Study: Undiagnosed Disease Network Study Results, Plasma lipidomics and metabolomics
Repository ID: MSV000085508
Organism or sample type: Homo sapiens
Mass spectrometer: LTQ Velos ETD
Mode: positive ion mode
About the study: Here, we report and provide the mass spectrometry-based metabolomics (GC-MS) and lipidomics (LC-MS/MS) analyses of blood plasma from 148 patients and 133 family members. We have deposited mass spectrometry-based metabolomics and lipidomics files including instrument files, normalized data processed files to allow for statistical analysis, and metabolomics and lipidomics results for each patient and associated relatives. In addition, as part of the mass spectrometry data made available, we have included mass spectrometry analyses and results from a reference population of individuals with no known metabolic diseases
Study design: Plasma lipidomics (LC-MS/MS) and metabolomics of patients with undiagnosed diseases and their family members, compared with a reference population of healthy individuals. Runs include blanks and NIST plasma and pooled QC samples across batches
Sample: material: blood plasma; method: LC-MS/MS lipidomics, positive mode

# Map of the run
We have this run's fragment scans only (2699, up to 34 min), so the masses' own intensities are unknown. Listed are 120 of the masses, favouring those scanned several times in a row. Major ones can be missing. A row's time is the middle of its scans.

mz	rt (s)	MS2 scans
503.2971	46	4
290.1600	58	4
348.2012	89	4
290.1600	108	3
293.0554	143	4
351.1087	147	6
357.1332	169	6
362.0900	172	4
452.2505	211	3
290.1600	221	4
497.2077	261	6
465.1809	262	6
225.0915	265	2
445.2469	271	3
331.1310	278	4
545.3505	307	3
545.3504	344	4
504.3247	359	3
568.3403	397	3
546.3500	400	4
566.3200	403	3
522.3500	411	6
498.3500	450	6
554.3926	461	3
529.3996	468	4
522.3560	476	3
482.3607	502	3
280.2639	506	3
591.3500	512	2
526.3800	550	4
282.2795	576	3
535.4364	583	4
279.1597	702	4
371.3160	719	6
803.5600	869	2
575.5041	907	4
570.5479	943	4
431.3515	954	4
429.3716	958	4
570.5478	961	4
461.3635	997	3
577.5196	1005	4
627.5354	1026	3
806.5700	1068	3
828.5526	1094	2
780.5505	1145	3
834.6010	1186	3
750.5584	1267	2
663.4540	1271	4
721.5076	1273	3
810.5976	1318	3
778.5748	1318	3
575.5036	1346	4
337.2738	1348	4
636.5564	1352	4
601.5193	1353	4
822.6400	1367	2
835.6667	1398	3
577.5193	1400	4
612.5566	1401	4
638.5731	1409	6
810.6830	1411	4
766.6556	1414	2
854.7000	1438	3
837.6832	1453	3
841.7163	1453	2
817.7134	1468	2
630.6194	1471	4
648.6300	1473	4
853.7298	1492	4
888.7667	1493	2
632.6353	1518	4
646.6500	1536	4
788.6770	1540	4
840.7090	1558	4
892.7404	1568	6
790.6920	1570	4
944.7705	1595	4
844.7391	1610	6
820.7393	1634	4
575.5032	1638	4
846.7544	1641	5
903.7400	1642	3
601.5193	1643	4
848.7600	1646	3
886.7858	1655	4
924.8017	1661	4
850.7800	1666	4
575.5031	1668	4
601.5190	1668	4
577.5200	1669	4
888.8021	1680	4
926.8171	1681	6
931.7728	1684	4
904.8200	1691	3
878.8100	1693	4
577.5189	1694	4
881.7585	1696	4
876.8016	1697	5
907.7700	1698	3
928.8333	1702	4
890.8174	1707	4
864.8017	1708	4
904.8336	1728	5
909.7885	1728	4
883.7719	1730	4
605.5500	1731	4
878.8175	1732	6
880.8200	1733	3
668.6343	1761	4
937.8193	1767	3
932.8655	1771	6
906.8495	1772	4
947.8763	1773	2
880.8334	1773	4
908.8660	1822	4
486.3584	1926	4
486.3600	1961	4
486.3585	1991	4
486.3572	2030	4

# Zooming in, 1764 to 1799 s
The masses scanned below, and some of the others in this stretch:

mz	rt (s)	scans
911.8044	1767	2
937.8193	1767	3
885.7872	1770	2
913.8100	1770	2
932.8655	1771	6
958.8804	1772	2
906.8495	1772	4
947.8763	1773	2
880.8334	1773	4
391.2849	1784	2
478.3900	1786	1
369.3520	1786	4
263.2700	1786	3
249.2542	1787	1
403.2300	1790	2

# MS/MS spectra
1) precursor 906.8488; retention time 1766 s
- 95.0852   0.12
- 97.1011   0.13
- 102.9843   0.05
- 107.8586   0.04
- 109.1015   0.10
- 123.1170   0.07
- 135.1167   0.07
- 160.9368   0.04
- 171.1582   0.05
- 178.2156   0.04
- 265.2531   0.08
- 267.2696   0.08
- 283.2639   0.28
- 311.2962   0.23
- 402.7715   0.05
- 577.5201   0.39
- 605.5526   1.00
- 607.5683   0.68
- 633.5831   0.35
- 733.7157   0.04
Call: [M+NH4]+ of TG 54:1, C57H108O6 (rule-based lipid annotation).
Annotated peaks:
633.5831: C41H77O4+
607.5683: C39H75O4+
605.5526: C39H73O4+
577.5201: C37H69O4+
311.2962: C20H39O2+
283.2639: C18H35O2+
267.2696: C18H35O+
265.2531: C18H33O+
135.1167: C10H15+
123.1170: C9H15+
109.1015: C8H13+
97.1011: C7H13+
95.0852: C7H11+

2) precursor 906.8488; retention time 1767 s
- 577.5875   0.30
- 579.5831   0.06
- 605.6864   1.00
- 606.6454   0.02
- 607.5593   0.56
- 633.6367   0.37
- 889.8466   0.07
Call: Tentative composition C57H112NO6+.

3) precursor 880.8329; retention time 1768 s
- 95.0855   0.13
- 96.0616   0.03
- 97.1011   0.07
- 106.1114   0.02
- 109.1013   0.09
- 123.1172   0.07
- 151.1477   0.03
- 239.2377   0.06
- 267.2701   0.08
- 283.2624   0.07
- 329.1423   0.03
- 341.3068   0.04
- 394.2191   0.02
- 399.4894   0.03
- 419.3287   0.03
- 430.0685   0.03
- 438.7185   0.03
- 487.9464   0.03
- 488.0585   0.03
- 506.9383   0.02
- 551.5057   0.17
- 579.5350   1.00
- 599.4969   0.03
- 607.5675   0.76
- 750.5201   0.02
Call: Level 3: TG 52:0 | C55H106O6 | [M+NH4]+. Only the total of carbons and double bonds is known.
Annotated peaks:
607.5675: C39H75O4+
579.5350: C37H71O4+
551.5057: C35H67O4+
283.2624: C18H35O2+
239.2377: C16H31O+
123.1172: C9H15+
109.1013: C8H13+
97.1011: C7H13+
95.0855: C7H11+

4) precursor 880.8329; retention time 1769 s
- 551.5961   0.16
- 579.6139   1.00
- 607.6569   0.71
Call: Tentative composition C55H110NO6+.

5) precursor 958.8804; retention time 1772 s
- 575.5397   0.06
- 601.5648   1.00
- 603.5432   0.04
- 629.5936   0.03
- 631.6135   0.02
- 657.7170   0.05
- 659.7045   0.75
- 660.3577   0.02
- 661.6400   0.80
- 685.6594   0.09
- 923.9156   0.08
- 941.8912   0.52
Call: Tentative composition C61H116NO6+. A better scan would help confirm this. (p = 0.78).
Annotated peaks:
575.5397: C38H71O3+

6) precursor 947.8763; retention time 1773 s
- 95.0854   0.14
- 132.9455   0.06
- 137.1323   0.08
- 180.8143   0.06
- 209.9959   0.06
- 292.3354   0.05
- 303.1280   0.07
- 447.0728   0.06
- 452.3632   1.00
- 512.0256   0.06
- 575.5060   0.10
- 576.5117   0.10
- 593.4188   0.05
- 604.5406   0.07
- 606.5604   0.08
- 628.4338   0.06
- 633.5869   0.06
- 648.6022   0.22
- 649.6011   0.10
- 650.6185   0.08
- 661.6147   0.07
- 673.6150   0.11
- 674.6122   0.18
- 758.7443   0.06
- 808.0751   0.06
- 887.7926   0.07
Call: Tentative composition C59H115N2O6+. A better scan would help confirm this. (p = 0.74).
Annotated peaks:
674.6122: C43H80NO4+
673.6150: C44H81O4+
661.6147: C43H81O4+
575.5060: C37H67O4+
452.3632: C26H48N2O4+•
137.1323: C10H17+
95.0854: C7H11+

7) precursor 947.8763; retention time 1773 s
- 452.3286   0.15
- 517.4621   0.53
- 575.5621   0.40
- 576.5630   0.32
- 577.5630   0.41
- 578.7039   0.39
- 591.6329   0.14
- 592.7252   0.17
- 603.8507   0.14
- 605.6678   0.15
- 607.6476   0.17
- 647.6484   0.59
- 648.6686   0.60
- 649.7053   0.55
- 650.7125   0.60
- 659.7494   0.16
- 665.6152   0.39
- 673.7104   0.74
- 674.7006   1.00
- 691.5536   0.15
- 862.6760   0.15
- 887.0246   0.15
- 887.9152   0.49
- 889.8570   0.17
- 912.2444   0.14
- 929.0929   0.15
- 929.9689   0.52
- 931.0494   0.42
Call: Tentative composition C59H115N2O6+. A better scan would help confirm this.

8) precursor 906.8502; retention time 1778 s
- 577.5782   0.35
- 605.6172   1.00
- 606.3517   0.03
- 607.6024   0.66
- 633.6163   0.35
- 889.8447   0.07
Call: Tentative composition C57H112NO6+. (p = 0.64).
Annotated peaks:
633.6163: C42H81O3+
607.6024: C40H79O3+

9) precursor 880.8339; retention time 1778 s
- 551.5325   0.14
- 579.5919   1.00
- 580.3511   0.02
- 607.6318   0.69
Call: Ion formula C55H110NO6+; adduct and structure open. A better scan would help confirm this.

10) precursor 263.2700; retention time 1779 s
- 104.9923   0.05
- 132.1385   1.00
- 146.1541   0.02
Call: Tentative composition C14H35N2O2+. (p = 0.74).
Annotated peaks:
132.1385: C7H18NO+ loss of C7H17NO

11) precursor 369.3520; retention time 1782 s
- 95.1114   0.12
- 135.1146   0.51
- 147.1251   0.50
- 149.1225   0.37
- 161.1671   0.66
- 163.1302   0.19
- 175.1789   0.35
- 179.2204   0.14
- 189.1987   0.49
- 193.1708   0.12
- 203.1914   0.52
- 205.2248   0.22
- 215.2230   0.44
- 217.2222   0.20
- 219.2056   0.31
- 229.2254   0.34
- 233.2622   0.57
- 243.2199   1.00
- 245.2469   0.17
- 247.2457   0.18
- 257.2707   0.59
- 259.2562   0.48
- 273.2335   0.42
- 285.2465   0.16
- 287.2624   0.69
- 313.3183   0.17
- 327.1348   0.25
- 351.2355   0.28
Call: Tentative composition C27H45+. A better scan would help confirm this. Much of the strong signal is not assigned to this ion.

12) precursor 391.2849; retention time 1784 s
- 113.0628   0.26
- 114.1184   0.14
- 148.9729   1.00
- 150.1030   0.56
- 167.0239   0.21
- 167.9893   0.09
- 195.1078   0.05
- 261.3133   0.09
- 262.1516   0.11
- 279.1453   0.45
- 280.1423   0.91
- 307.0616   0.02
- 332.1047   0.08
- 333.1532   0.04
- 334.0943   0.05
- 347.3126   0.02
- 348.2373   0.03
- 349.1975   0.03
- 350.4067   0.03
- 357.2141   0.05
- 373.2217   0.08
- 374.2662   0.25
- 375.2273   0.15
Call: Ion formula C24H39O4+; adduct and structure open. A better scan would help confirm this. Much of the strong signal is not assigned to this ion.

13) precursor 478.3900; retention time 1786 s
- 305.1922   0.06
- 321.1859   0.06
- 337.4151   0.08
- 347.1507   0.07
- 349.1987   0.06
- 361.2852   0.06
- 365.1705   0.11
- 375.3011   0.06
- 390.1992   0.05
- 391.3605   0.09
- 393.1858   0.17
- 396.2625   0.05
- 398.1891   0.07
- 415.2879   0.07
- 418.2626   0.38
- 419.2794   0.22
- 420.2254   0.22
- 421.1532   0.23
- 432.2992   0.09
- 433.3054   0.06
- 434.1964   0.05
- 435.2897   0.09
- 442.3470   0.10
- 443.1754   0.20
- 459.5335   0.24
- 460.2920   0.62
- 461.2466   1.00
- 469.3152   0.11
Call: Tentative composition C29H52NO4+. A better scan would help confirm this. Much of the strong signal is not assigned to this ion.

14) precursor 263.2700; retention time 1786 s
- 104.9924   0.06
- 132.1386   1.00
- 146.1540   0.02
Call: Tentative composition C14H35N2O2+. (p = 0.74).
Annotated peaks:
132.1386: C7H18NO+ loss of C7H17NO

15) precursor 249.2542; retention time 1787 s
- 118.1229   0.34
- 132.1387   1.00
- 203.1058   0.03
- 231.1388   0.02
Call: Small ions: 132.1387 C7H18NO+, 118.1229 C6H16NO+. No formula scored well. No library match.

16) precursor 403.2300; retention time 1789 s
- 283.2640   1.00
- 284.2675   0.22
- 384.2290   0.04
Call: Candidate ion formulas, none certain: C24H35O3S+, score 0.29. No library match.

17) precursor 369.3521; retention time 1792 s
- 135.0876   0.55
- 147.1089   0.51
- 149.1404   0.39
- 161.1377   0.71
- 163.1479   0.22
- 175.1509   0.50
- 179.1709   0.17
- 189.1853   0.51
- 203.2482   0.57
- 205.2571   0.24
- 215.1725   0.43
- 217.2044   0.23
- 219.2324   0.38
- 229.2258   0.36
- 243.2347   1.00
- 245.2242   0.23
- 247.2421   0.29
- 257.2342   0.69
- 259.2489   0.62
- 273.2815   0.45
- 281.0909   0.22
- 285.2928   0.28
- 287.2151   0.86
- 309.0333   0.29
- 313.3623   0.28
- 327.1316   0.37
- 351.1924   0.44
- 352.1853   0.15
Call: Tentative composition C27H45+. A better scan would help confirm this. Much of the strong signal is not assigned to this ion.

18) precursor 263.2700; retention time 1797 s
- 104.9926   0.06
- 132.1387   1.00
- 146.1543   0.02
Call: Tentative composition C14H35N2O2+. (p = 0.74).
Annotated peaks:
132.1387: C7H18NO+ loss of C7H17NO

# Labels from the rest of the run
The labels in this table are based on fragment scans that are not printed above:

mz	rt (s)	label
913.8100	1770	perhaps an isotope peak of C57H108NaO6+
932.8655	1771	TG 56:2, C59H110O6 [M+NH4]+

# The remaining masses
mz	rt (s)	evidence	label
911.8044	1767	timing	probably [M+Na]+ of the molecule that gives 906.8495 (TG 54:1)
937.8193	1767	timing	probably [M+Na]+ of the molecule that gives 932.8655 (TG 56:2)
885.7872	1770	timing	probably [M+Na]+ of the molecule that gives 880.8334 (TG 52:0)
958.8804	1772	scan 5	tentatively C61H116NO6+
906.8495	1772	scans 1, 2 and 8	TG 54:1, C57H108O6 [M+NH4]+
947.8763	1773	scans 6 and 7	tentatively C59H115N2O6+
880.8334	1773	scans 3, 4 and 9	TG 52:0, C55H106O6 [M+NH4]+
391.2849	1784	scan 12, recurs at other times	probably C24H39O4+ (the spectrum may be mixed) (perhaps background, or a peak's tail)
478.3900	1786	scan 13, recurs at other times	tentatively C29H52NO4+ (the spectrum may be mixed) (perhaps background, or a peak's tail)
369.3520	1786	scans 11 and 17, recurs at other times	tentatively C27H45+ (the spectrum may be mixed) (perhaps background, or a peak's tail)
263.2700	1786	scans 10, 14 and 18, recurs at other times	tentatively C14H35N2O2+ (perhaps background, or a peak's tail)
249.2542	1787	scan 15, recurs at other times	unknown (perhaps background, or a peak's tail)
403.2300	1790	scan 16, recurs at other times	unknown (perhaps background, or a peak's tail)

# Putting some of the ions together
- At 1771 s, 2 masses probably come from one molecule, TG 56:2 (C59H110O6): 932.8655 [M+NH4]+ and 937.8193 [M+Na]+.
- At 1772 s, 2 masses probably come from one molecule, TG 54:1 (C57H108O6): 906.8495 [M+NH4]+ and 911.8044 [M+Na]+.
- At 1773 s, 2 masses probably come from one molecule, TG 52:0 (C55H106O6): 880.8334 [M+NH4]+ and 885.7872 [M+Na]+.